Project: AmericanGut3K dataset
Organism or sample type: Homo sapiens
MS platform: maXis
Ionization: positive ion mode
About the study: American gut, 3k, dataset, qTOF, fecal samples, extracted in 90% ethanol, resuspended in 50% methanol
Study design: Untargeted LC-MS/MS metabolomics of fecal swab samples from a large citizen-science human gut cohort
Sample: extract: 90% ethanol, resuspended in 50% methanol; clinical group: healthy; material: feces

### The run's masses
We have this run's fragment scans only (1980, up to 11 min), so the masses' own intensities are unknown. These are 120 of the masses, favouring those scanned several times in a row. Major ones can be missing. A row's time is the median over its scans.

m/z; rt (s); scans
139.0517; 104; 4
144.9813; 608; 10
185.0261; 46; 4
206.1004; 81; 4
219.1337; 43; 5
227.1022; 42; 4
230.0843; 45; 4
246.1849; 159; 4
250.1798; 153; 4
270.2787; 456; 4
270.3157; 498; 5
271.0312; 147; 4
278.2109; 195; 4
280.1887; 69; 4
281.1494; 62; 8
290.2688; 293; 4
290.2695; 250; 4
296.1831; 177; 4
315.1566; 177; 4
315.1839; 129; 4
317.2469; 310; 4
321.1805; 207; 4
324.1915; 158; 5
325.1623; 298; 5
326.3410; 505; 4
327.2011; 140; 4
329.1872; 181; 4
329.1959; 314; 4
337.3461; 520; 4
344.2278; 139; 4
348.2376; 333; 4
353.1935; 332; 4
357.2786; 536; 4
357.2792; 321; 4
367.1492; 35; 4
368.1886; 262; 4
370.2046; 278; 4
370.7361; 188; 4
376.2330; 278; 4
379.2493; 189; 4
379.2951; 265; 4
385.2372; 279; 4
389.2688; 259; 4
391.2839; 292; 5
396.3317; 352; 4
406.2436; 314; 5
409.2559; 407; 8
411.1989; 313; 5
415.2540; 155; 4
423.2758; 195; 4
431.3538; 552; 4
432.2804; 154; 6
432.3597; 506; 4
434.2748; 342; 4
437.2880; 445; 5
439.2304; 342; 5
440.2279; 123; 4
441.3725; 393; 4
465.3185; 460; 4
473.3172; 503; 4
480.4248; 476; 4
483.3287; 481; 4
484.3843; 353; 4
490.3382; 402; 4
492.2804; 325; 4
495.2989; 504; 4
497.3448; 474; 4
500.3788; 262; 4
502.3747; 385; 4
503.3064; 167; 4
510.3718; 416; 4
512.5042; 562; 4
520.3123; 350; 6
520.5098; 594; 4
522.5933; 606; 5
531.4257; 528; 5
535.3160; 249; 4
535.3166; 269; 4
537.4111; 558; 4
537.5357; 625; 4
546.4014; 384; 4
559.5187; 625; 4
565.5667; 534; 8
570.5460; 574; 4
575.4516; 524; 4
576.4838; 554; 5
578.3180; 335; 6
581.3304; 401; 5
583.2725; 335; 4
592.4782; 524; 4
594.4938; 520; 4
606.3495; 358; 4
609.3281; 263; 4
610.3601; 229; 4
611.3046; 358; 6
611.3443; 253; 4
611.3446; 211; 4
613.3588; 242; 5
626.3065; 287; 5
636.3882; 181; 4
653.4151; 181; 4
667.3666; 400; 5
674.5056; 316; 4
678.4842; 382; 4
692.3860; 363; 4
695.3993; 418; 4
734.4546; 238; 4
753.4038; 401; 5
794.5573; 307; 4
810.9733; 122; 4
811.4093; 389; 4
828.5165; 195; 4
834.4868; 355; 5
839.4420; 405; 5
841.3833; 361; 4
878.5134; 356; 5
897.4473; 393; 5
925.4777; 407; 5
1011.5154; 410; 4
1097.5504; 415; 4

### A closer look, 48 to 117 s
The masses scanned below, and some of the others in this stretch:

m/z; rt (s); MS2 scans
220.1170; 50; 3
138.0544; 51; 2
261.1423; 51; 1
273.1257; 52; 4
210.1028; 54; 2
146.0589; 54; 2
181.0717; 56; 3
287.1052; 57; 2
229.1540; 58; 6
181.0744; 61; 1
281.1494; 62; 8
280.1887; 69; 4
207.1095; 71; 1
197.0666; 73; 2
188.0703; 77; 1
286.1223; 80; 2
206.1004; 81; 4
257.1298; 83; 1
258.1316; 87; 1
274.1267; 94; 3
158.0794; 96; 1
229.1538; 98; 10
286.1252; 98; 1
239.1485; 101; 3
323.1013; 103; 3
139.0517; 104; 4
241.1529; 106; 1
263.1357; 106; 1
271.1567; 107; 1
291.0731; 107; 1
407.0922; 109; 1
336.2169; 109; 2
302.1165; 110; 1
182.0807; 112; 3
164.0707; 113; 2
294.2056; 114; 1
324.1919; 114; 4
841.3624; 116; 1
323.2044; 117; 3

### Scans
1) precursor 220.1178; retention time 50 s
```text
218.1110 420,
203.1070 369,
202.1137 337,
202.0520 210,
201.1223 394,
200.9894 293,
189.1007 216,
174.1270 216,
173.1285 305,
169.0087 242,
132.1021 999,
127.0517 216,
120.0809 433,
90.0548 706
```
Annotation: Fragments: 132.1021 C6H14NO2+, 120.0809 C8H10N+, 90.0548 C3H8NO2+. Ion C9H18NO5+, likely [M+H]+ of C9H17NO5; structure open.

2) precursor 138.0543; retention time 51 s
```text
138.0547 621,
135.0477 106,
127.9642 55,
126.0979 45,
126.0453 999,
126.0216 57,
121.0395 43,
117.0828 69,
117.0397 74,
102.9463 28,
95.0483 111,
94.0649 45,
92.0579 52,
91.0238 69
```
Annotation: Fragments: 95.0483 C6H7O+, 94.0649 C6H8N+. Ion formula probably C7H8NO2+.

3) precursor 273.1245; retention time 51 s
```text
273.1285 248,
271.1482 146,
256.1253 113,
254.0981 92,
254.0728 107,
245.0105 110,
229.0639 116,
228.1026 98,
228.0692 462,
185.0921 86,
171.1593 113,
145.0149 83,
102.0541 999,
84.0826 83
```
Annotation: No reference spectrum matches. No formula scored well. Low-mass fragments fit 102.0541 C4H8NO2+.

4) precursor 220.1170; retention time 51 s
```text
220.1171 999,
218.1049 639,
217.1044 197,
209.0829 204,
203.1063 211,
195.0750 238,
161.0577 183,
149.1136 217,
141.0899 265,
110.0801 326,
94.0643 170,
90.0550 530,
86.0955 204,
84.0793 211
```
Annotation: The ion is C9H18NO5+. This scan alone may not settle the call.

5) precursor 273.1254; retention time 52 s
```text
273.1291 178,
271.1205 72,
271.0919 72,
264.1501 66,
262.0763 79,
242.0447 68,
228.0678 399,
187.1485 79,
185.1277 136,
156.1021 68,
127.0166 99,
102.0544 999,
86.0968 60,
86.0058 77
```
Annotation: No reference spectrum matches. Tentative formulas, best first: C12H21N2O3S+ 0.60. If right, neutral C12H20N2O3S, [M+H]+. If C12H21N2O3S+: peaks explained: 228.0678 C10H14NO3S+, 185.1277 C9H17N2O2+, 102.0544 C4H8NO2+, 86.0058 C3H4NS+. Precursor loses C2H7N to 228.0678.

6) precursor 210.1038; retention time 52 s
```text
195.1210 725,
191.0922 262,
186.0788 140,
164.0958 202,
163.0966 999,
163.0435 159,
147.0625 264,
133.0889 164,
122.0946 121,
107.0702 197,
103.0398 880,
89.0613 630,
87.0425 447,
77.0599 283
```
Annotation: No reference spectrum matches. No formula scored well.

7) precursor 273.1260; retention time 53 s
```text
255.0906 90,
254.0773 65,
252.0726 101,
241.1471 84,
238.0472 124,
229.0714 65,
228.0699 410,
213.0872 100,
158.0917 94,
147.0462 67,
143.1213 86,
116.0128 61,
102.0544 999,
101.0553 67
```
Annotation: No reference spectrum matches. No formula scored well. Low-mass fragments fit 102.0544 C4H8NO2+.

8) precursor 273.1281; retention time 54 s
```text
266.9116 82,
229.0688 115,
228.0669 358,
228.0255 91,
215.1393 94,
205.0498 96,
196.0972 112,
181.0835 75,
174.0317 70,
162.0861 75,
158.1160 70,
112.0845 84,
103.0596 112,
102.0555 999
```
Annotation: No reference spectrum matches. No formula scored well. Low-mass fragments fit 102.0555 C4H8NO2+.

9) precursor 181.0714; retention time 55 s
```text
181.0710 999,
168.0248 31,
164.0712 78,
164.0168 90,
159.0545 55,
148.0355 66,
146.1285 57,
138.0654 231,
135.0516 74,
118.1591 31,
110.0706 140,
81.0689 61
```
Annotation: Tentatively Theobromine, Cn1cnc2c1c(=O)[nH]c(=O)n2C (C7H8N4O2, [M+H]+).

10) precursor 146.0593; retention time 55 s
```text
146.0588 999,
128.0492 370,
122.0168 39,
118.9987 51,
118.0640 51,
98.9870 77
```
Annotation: Assigned product ions: 128.0492 C9H6N+, 118.0640 C8H8N+. The ion is C9H8NO+.

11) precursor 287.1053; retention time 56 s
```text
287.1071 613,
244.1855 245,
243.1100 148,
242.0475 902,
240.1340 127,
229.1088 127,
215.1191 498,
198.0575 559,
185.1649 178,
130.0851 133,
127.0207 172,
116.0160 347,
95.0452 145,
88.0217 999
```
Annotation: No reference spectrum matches. Tentative formulas, best first: C12H19N2O4S+ 0.11. Precursor loses C2H7N to 242.0475.

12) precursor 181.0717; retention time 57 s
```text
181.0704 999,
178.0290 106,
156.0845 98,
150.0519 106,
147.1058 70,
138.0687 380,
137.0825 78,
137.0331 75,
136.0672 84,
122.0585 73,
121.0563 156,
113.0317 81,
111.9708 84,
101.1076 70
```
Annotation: The ion is C7H9N4O2+.

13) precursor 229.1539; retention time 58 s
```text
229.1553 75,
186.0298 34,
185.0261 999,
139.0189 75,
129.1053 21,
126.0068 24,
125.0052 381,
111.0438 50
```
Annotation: Ion formula probably C11H21N2O3+. This scan alone may not settle the call. Much of the strong signal is not assigned to this ion.

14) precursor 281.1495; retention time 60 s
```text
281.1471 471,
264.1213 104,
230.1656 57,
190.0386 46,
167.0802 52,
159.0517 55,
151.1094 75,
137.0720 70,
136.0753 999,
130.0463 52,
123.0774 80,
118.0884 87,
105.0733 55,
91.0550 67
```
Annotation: Peaks explained: 264.1213 C14H18NO4+, 136.0753 C8H10NO+, 91.0550 C7H7+. Ion C14H21N2O4+, likely [M+H]+ of C14H20N2O4; structure open. Class: Carboxylic acids and derivatives.
Ranked candidates for C14H20N2O4 [M+H]+:
  Tyrosyl-Valine, CC(C)C(NC(=O)C(N)Cc1ccc(O)cc1)C(=O)O 21%
  CCCC(NC(=O)C(N)Cc1ccc(O)cc1)C(=O)O (in silico) 5%
  something else 74%

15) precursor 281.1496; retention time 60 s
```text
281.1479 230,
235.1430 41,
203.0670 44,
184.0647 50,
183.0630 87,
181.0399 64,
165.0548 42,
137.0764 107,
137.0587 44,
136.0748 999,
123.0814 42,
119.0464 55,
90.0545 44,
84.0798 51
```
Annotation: Ion C14H21N2O4+, likely [M+H]+ of C14H20N2O4; structure open. Class: Carboxylic acids and derivatives.

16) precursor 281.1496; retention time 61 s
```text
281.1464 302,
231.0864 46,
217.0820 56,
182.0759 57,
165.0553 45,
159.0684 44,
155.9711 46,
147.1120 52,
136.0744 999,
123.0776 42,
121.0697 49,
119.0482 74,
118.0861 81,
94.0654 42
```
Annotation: Fragments: 136.0744 C8H10NO+, 118.0861 C5H12NO2+. Ion C14H21N2O4+, likely [M+H]+ of C14H20N2O4; structure open. Class: Carboxylic acids and derivatives.
Ranked candidates for C14H20N2O4 [M+H]+:
  Tyrosyl-Valine, CC(C)C(NC(=O)C(N)Cc1ccc(O)cc1)C(=O)O 10%
  CCCC(N)C(=O)NC(Cc1ccc(O)cc1)C(=O)O 5%
  CCCC(NC(=O)C(N)Cc1ccc(O)cc1)C(=O)O (in silico) 4%
  something else 81%

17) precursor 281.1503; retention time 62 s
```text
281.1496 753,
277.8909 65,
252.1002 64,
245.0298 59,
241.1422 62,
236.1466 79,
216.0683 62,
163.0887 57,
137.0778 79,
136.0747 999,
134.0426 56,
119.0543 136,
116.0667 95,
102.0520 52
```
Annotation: Fragment formulas: 241.1422 C13H21O4+, 136.0747 C8H10NO+. Ion C14H21N2O4+, likely [M+H]+ of C14H20N2O4; structure open. Class: Carboxylic acids and derivatives.
Ranked candidates for C14H20N2O4 [M+H]+:
  Tyrosyl-Valine, CC(C)C(NC(=O)C(N)Cc1ccc(O)cc1)C(=O)O 15%
  something else 85%

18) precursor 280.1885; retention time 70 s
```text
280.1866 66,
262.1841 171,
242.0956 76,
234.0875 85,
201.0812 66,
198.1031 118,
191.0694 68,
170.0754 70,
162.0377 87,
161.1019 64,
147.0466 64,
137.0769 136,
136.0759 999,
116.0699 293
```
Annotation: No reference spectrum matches. No formula scored well. Low-mass fragments fit 116.0699 C5H10NO2+.

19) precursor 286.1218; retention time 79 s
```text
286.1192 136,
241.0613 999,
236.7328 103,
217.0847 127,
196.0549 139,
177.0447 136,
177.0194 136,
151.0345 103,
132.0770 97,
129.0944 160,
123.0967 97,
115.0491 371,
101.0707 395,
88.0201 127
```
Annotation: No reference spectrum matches. No formula scored well. Low-mass fragments fit 115.0491 C4H7N2O2+, 101.0707 C4H9N2O+.

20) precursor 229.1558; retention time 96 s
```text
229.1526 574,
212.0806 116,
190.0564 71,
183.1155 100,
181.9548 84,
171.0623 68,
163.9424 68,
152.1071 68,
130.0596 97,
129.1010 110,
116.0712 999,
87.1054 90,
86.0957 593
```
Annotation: Assigned product ions: 129.1010 C6H13N2O+, 116.0712 C5H10NO2+, 86.0957 C5H12N+. Ion C11H21N2O3+, likely [M+H]+ of C11H20N2O3; structure open. Class: Carboxylic acids and derivatives.
Ranked candidates for C11H20N2O3 [M+H]+:
  H-Ile-Pro-OH, CCC(C)C(N)C(=O)N1CCCC1C(=O)O 18%
  Leucylproline, CC(C)CC(N)C(=O)N1CCCC1C(=O)O 14%
  something else 68%

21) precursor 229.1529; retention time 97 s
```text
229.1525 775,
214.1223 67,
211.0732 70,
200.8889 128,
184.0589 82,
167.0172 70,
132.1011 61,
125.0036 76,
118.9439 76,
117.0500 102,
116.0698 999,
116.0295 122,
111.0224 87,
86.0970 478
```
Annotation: Ion C11H21N2O3+, likely [M+H]+ of C11H20N2O3; structure open. Class: Carboxylic acids and derivatives. This scan alone may not settle the call.
Ranked candidates for C11H20N2O3 [M+H]+:
  H-Ile-Pro-OH, CCC(C)C(N)C(=O)N1CCCC1C(=O)O 17%
  Leucylproline, CC(C)CC(N)C(=O)N1CCCC1C(=O)O 13%
  something else 70%

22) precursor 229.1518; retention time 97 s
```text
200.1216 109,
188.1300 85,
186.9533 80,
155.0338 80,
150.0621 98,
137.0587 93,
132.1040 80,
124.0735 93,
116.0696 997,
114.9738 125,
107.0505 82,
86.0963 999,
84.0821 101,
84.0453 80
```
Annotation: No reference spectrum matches. No formula scored well. Low-mass fragments fit 116.0696 C5H10NO2+, 86.0963 C5H12N+.

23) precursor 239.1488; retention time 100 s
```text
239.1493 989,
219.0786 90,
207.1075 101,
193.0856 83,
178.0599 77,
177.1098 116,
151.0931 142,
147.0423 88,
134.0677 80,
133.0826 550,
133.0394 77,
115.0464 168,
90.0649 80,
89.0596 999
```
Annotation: Ion C10H23O6+, likely [M+H]+ of C10H22O6; structure open.

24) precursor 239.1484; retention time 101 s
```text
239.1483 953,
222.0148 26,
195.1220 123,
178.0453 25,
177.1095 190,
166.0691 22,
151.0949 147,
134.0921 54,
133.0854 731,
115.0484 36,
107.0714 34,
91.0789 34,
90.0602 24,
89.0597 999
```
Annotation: [M+H]+ of C10H22O6, probably pentaethylene glycol, OCCOCCOCCOCCOCCO. Class: Organooxygen compounds. This scan alone may not settle the call.
Ranked candidates for C10H22O6 [M+H]+:
  pentaethylene glycol, OCCOCCOCCOCCOCCO 86%
  something else 14%

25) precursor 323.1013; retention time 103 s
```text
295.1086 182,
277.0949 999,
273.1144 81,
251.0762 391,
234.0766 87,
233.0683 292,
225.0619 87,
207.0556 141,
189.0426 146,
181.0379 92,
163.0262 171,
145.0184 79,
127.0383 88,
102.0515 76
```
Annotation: Ion formula probably C18H15N2O4+. This scan alone may not settle the call.

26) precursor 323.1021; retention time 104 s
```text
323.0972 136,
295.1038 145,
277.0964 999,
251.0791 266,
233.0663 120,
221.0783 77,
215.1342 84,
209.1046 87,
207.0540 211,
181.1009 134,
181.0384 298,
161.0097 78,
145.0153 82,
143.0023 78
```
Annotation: Ion C18H15N2O4+, likely [M+H]+ of C18H14N2O4; structure open. This scan alone may not settle the call.

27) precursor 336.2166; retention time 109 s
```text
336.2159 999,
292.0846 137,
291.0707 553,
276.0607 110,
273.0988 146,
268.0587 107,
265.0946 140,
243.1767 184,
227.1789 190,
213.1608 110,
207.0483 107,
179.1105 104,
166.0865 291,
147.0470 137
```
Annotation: Ion formula probably C19H30NO4+. This scan alone may not settle the call. Much of the strong signal is not assigned to this ion.

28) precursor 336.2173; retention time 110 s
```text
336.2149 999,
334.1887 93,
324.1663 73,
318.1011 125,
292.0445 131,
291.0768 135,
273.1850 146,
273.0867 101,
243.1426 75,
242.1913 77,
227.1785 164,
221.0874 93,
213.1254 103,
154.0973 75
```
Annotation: Fragment formulas: 273.1850 C18H25O2+, 227.1785 C17H23+. Ion formula probably C19H30NO4+.

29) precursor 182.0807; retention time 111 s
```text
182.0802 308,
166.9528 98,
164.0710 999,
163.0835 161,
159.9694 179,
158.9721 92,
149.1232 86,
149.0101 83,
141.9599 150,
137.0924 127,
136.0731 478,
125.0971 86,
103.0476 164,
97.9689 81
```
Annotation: The ion is C9H12NO3+. This scan alone may not settle the call.

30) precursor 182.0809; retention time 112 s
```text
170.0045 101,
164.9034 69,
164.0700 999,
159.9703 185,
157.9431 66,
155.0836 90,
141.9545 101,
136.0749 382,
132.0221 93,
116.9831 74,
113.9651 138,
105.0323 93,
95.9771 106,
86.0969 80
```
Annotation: Ion C9H12NO3+, likely [M+H]+ of C9H11NO3; structure open. This scan alone may not settle the call.

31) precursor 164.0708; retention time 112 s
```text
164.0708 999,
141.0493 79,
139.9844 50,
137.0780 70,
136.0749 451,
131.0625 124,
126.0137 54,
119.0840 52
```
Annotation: Comes out with scan 30, and together they fit one molecule, C9H11NO3, as [M+H]+ there and [M+H-H2O]+ here. So this ion is probably C9H10NO2+.
Ranked candidates for C9H9NO2 [M+H]+:
  5-ethenyl-3-hydroxy-2-methylpyridine-4-carbaldehyde, C=Cc1cnc(C)c(O)c1C=O 11%
  5,6-dimethylpyridine-2,3-dicarbaldehyde, Cc1cc(C=O)c(C=O)nc1C 4%
  (5-prop-1-en-2-yl-2-pyridinyl) formate, C=C(C)c1ccc(OC=O)nc1 4%
  something else 81%

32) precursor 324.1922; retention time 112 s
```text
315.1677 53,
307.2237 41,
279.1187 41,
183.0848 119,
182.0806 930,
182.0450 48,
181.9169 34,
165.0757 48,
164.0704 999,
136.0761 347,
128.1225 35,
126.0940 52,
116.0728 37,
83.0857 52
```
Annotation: Peaks explained: 182.0806 C9H12NO3+, 182.0450 C8H8NO4+, 164.0704 C9H10NO2+, 136.0761 C8H10NO+, 83.0857 C6H11+. Ion formula probably C16H26N3O4+.

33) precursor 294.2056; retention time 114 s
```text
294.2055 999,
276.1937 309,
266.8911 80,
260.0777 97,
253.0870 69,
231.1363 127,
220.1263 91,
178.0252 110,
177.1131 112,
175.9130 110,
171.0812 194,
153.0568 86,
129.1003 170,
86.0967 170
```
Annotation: Assigned product ions: 276.1937 C17H26NO2+, 231.1363 C15H19O2+, 86.0967 C5H12N+. Ion C17H28NO3+, likely [M+H]+ of C17H27NO3; structure open.

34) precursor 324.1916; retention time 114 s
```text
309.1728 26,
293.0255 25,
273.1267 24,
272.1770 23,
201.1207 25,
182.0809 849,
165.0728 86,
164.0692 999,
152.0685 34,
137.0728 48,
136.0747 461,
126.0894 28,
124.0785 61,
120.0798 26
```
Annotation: Fragments: 182.0809 C9H12NO3+, 164.0692 C9H10NO2+. Ion formula probably C16H26N3O4+.

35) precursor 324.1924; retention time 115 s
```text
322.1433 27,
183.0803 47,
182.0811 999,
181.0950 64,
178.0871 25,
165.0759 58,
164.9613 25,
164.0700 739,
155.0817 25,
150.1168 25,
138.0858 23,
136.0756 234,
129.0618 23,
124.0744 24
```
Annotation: Ion formula probably C16H26N3O4+.

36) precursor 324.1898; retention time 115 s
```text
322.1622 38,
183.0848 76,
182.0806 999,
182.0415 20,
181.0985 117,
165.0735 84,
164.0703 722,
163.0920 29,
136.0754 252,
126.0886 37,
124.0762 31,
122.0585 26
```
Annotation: Fragment formulas: 182.0806 C9H12NO3+, 164.0703 C9H10NO2+, 136.0754 C8H10NO+. Ion formula probably C16H26N3O4+.

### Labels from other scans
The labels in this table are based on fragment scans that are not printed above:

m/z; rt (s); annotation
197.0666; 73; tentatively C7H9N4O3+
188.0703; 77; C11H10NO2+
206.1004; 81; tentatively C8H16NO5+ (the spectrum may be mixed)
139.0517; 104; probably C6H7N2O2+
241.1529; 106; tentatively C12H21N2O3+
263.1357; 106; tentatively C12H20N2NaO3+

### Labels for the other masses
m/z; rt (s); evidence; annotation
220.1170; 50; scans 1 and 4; probably C9H17NO5 [M+H]+
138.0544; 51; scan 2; tentatively C7H8NO2+
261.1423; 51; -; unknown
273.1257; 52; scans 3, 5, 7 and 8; unknown
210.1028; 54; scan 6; unknown
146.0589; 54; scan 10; C9H8NO+
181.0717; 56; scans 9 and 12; tentatively Theobromine, C7H8N4O2 [M+H]+
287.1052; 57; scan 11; unknown
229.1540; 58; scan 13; tentatively C11H21N2O3+ (the spectrum may be mixed)
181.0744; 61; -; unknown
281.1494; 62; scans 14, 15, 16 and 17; probably C14H20N2O4 [M+H]+
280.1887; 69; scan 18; unknown
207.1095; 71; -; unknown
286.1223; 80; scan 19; unknown
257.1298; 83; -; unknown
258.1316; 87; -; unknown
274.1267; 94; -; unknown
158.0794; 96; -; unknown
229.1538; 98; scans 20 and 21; probably C11H20N2O3 [M+H]+
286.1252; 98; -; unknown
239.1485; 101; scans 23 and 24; likely pentaethylene glycol, C10H22O6 [M+H]+, usually a lab contaminant
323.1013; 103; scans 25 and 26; probably C18H14N2O4 [M+H]+
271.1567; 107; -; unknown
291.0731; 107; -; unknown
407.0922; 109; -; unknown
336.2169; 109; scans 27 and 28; tentatively C19H30NO4+ (the spectrum may be mixed)
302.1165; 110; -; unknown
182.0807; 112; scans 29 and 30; probably C9H11NO3 [M+H]+
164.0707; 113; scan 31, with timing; probably [M+H-H2O]+ of the molecule that gives 182.0807 (C9H11NO3)
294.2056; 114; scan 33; probably C17H27NO3 [M+H]+
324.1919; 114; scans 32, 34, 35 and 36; tentatively C16H26N3O4+
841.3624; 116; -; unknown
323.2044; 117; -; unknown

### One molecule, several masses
- At 112 s, 2 masses probably come from one molecule, C9H11NO3: 182.0807 [M+H]+ and 164.0707 [M+H-H2O]+.